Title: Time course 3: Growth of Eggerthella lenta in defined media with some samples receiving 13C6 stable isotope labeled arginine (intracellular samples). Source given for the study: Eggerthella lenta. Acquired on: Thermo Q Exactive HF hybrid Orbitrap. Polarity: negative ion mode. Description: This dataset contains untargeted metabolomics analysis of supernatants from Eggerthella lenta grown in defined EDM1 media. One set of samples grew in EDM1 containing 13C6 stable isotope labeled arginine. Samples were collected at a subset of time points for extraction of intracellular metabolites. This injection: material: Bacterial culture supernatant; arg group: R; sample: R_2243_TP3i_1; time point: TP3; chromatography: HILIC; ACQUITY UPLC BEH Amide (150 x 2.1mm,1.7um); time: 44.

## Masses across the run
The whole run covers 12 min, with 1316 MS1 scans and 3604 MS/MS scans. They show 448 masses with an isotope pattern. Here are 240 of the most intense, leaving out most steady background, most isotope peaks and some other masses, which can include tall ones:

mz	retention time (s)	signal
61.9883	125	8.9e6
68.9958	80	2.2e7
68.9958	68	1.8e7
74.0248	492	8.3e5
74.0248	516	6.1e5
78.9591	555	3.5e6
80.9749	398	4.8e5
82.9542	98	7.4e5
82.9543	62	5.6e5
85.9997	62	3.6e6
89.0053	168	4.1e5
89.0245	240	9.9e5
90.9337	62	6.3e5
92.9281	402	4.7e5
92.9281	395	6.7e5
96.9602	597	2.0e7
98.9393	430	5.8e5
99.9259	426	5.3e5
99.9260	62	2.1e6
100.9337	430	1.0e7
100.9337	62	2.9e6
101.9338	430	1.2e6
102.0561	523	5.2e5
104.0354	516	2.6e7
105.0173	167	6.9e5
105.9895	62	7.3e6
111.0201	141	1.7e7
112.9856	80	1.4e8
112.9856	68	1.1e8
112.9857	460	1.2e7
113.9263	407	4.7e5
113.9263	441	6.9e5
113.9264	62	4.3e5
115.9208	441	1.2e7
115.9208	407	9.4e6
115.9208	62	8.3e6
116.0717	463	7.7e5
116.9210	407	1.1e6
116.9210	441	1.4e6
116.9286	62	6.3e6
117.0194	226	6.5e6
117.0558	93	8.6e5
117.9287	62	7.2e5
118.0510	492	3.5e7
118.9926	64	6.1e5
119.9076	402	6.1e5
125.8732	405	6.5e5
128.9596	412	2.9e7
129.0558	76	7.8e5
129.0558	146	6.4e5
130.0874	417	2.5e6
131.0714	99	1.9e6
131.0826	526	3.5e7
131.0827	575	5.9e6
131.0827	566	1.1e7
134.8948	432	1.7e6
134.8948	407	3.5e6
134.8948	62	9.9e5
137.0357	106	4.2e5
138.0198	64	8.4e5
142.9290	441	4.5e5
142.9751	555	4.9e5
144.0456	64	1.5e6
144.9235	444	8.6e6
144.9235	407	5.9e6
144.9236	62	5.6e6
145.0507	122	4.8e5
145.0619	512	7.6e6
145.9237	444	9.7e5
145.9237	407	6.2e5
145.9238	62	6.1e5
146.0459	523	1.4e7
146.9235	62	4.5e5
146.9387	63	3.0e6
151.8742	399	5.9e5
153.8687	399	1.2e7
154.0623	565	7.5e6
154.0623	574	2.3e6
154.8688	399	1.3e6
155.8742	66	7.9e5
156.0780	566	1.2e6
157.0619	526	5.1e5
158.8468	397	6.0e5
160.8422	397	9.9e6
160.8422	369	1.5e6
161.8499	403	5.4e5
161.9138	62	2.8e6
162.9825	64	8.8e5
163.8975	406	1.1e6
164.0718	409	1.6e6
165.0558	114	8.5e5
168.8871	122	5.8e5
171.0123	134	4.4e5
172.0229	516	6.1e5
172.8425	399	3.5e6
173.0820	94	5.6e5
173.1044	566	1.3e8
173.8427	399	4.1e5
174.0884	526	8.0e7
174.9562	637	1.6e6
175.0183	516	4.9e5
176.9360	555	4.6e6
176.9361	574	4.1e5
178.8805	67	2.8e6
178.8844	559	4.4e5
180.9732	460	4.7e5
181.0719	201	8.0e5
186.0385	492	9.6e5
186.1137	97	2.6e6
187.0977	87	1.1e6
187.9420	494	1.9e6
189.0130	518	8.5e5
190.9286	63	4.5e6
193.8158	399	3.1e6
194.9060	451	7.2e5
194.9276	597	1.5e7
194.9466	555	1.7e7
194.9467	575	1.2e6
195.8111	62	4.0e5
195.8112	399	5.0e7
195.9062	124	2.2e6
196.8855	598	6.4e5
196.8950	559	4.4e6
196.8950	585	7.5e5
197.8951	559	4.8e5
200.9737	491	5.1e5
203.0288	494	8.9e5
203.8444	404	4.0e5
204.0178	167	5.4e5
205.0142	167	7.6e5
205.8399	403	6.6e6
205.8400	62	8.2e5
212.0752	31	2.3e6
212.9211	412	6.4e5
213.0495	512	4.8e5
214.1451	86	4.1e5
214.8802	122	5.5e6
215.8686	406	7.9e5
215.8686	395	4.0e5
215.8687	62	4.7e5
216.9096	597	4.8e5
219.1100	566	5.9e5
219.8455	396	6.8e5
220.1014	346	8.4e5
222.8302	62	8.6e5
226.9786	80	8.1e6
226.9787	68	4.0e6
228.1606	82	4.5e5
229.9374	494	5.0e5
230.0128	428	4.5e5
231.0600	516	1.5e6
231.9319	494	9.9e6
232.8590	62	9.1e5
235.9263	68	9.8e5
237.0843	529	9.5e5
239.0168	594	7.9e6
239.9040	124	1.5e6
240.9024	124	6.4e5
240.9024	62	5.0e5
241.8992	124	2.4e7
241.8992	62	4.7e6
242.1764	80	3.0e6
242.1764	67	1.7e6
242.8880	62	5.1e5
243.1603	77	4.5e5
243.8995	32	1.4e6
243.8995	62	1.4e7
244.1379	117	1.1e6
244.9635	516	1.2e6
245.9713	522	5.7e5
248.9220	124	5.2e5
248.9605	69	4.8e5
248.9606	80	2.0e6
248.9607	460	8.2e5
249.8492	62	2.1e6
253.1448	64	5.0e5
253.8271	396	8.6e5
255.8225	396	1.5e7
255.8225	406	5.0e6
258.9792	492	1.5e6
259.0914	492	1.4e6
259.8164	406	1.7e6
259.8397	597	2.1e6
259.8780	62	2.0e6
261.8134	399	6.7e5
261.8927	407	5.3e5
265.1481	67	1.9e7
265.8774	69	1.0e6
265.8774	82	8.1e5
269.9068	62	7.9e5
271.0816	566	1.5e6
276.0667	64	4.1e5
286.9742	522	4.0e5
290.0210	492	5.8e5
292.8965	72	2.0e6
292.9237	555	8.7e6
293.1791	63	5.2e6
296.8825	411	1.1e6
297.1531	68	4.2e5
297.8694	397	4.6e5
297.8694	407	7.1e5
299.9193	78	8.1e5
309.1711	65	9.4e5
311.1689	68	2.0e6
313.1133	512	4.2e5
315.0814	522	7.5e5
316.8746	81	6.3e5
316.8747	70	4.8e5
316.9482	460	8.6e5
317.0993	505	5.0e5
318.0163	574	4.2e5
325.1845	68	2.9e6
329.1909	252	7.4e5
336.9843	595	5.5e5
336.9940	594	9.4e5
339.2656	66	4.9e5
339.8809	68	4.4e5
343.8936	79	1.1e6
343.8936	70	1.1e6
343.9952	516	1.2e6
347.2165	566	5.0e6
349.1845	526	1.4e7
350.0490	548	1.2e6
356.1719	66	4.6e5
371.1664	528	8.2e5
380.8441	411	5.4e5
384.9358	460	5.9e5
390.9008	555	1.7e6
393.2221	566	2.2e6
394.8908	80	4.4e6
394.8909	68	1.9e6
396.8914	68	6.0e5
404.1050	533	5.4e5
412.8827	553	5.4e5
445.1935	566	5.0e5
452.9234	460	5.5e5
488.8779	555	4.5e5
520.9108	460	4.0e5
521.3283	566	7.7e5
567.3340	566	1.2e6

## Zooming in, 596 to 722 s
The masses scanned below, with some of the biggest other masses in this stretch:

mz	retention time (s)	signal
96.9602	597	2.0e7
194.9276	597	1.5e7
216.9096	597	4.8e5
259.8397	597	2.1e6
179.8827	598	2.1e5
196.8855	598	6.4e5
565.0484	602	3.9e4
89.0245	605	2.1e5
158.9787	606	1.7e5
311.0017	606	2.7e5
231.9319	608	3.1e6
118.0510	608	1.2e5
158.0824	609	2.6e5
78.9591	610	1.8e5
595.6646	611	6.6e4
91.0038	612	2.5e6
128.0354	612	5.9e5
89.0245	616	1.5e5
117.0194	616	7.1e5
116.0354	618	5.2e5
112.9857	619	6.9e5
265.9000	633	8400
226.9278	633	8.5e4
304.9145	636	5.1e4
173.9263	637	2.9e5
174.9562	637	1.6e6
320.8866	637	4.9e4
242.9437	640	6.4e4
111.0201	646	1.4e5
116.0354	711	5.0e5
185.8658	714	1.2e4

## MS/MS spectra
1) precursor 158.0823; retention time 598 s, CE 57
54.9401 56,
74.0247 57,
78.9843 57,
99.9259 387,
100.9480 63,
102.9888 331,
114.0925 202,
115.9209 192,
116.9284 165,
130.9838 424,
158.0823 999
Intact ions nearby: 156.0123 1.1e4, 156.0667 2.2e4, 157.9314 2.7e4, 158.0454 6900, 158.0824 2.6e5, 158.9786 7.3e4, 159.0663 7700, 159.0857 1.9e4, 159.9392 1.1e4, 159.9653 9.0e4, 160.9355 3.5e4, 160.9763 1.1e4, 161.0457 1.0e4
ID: Ion C7H12NO3-, likely [M-H]- of C7H13NO3; structure open. Some main peaks are unassigned, so the spectrum may be mixed.

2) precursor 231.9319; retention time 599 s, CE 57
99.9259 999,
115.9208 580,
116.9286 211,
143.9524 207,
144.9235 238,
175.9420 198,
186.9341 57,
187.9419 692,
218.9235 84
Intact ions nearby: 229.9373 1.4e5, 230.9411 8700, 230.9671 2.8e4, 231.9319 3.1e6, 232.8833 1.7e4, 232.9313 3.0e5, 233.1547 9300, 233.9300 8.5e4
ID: Likely inorganic or metal-containing ion. (p = 0.80)

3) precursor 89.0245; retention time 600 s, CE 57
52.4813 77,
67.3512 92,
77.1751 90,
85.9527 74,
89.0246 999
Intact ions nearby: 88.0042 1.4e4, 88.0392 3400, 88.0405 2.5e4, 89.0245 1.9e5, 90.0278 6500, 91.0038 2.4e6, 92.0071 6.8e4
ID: The ion is C3H5O3-. A better scan would help confirm this.

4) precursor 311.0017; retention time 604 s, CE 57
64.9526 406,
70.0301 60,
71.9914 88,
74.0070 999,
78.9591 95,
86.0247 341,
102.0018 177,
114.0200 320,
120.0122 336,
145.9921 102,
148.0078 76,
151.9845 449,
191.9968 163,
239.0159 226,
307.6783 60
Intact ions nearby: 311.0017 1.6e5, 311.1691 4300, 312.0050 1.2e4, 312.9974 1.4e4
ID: Tentatively NC(CSSCC(NC(=O)C(=O)O)C(=O)O)C(=O)O (C8H12N2O7S2, [M-H]-). (p = 0.53). Likely class: Carboxylic acids and derivatives.
Peak formulas, by exact mass: 64.9526 HS2-; 70.0301 C3H4NO-; 71.9914 C2H2NS-; 74.0070 C2H4NS-; 86.0247 C3H4NO2-; 102.0018 C3H4NOS-; 114.0200 C4H4NO3-; 120.0122 C3H6NO2S-; 145.9921 C4H4NO3S-; 148.0078 C4H6NO3S-; 191.9968 C5H6NO5S-
Possible structures for C8H12N2O7S2 [M-H]- (probability): NC(CSSCC(NC(=O)C(=O)O)C(=O)O)C(=O)O, p=53%; NC(CSSCC(N)C(=O)OC(=O)O)C(=O)OC=O, p=4%; NC(CSSC(C(=O)C(=O)O)C(N)C(=O)O)C(=O)O (in silico), p=3%; not listed, p=40%

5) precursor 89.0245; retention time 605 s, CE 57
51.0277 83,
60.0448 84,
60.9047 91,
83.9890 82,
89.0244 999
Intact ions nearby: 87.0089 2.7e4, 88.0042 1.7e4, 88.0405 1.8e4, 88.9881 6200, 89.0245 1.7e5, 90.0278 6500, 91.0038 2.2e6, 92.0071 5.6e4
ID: Best ion formula, uncertain: C3H5O3-. A better scan would help confirm this.

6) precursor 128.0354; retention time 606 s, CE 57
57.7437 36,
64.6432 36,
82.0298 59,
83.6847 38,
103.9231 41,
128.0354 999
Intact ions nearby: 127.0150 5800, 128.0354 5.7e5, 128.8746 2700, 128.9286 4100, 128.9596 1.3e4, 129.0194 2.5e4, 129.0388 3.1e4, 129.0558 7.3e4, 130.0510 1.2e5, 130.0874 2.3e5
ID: The ion is C5H6NO3-. A better scan would help confirm this.

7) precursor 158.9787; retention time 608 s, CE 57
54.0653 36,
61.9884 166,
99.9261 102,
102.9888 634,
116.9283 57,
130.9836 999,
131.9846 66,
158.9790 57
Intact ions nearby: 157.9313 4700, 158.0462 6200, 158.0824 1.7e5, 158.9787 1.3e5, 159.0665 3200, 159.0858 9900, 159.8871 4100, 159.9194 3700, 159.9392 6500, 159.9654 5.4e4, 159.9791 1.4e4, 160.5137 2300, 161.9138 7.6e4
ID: Reads as magnesium adduct ion (MgC3H3O6-). (p = 0.68)

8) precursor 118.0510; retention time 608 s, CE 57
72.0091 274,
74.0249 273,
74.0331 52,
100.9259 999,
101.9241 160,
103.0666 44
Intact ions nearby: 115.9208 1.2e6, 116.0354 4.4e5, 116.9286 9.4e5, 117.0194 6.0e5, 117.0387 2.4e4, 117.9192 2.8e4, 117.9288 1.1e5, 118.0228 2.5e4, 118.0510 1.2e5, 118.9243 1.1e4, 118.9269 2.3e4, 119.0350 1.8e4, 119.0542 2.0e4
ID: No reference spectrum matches. Formula: undetermined. The spectrum may be mixed.

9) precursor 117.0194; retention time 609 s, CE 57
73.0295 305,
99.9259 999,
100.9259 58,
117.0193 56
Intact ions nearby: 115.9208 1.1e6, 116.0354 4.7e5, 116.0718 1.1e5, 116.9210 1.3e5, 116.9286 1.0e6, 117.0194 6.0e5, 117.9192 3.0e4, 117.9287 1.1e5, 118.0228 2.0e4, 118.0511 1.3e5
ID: Likely Succinic acid, O=C(O)CCC(=O)O (C4H6O4, [M-H]-). The spectrum may be mixed.

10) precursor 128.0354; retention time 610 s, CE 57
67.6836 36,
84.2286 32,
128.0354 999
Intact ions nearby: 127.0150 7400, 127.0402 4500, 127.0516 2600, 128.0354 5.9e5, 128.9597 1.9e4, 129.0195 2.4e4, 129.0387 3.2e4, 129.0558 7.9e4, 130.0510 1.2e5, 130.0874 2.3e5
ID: The ion is C5H6NO3-. A better scan would help confirm this.

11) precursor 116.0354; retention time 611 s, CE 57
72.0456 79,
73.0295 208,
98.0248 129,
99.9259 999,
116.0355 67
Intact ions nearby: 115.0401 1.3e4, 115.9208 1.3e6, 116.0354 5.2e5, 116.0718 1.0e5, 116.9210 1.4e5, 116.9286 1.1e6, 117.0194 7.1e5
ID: The ion is C4H6NO3-. Some main peaks are unassigned, so the spectrum may be mixed. The spectrum may be mixed.

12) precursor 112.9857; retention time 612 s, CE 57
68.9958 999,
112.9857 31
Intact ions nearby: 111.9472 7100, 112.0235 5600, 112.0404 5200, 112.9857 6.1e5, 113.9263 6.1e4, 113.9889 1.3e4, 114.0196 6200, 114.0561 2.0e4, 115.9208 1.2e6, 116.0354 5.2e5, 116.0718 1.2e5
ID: Likely Trifluoroacetic acid, O=C(O)C(F)(F)F (C2HF3O2, [M-H]-). (p = 0.77). Likely class: Carboxylic acids and derivatives.
Peak formulas, by exact mass: 68.9958 CF3- loss of CO2; 112.9857 precursor
Possible structures for C2HF3O2 [M-H]- (probability): Trifluoroacetic acid, O=C(O)C(F)(F)F, p=77%; not listed, p=23%

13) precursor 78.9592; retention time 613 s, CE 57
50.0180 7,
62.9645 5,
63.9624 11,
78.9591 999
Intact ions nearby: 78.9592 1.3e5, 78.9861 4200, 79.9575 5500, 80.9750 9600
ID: Likely inorganic or metal-containing ion. (p = 0.80)

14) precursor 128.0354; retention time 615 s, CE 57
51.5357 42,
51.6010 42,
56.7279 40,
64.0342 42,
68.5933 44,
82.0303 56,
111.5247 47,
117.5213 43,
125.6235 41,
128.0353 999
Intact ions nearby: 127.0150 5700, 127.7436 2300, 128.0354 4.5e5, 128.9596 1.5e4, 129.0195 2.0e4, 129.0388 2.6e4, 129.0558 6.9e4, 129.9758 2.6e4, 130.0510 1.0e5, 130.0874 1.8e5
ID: The ion is C5H6NO3-. A better scan would help confirm this.

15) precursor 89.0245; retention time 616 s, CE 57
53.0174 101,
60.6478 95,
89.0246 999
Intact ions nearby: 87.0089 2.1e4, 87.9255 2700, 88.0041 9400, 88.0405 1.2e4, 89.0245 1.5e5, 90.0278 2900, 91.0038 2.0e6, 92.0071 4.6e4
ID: The ion is C3H5O3-. A better scan would help confirm this.

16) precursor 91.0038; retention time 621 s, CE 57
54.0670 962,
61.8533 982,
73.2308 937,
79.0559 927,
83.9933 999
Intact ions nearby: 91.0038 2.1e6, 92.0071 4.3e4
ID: Best ion formula, uncertain: C2H3O4-. Some main peaks are unassigned, so the spectrum may be mixed.

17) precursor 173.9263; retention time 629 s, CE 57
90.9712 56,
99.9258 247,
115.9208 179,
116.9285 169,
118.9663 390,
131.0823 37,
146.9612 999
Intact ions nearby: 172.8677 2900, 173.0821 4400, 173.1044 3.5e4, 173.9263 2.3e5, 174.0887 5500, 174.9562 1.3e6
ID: Likely inorganic or metal-containing ion. (p = 0.80)

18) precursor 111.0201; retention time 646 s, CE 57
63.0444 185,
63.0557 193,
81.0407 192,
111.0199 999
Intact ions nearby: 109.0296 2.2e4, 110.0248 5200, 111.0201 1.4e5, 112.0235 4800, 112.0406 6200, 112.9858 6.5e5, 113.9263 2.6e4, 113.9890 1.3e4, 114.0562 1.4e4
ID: Best ion formula, uncertain: C4H3N2O2-.

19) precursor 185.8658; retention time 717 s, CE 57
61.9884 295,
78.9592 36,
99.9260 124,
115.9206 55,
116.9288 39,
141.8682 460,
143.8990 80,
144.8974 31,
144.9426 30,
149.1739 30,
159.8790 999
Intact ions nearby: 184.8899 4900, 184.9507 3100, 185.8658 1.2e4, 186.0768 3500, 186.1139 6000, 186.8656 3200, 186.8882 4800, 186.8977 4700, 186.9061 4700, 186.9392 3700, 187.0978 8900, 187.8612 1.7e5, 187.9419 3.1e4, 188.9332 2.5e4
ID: Likely inorganic or metal-containing ion. (p = 0.80)

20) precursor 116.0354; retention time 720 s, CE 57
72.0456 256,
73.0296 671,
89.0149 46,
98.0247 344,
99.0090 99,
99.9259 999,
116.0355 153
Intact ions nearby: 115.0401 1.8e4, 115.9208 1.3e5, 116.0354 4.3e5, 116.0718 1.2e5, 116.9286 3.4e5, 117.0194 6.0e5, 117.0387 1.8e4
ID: The ion is C4H6NO3-. (p = 1.00).
Peak formulas, by exact mass: 72.0456 C3H6NO- loss of CO2; 73.0296 C3H5O2- loss of HNCO; 98.0247 C4H4NO2- loss of H2O; 99.0090 C4H3O3- loss of NH3; 116.0355 precursor

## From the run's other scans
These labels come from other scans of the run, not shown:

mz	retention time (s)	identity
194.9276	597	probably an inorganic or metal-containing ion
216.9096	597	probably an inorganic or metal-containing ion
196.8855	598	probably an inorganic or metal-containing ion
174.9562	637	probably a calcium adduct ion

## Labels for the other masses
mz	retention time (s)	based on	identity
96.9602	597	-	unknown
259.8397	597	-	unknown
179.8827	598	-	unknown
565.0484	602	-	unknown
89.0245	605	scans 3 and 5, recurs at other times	probably C3H5O3- (perhaps background, or a peak's tail)
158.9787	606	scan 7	probably a magnesium adduct ion
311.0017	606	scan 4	tentatively NC(CSSCC(NC(=O)C(=O)O)C(=O)O)C(=O)O, C8H12N2O7S2 [M-H]-
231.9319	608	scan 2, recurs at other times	probably an inorganic or metal-containing ion (perhaps background, or a peak's tail)
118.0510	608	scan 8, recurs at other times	unknown (perhaps background, or a peak's tail)
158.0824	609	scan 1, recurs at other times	probably C7H13NO3 [M-H]- (the spectrum may be mixed) (perhaps background, or a peak's tail)
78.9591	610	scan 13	probably an inorganic or metal-containing ion
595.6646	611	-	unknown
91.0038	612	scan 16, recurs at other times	tentatively C2H3O4- (the spectrum may be mixed) (perhaps background, or a peak's tail)
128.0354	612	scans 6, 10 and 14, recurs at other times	probably C5H6NO3- (perhaps background, or a peak's tail)
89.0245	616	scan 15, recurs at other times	probably C3H5O3- (perhaps background, or a peak's tail)
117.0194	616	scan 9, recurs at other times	likely Succinic acid, C4H6O4 [M-H]- (the spectrum may be mixed) (perhaps background, or a peak's tail)
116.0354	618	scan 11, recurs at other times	probably C4H6NO3- (the spectrum may be mixed) (perhaps background, or a peak's tail)
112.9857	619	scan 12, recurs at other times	likely Trifluoroacetic acid, C2HF3O2 [M-H]-, usually a lab contaminant (perhaps background, or a peak's tail)
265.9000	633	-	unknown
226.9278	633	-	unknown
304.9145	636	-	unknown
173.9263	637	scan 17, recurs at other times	probably an inorganic or metal-containing ion (perhaps background, or a peak's tail)
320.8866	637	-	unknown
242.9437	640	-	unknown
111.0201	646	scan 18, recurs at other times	tentatively C4H3N2O2- (perhaps background, or a peak's tail)
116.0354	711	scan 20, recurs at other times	C4H6NO3- (perhaps background, or a peak's tail)
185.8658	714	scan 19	probably an inorganic or metal-containing ion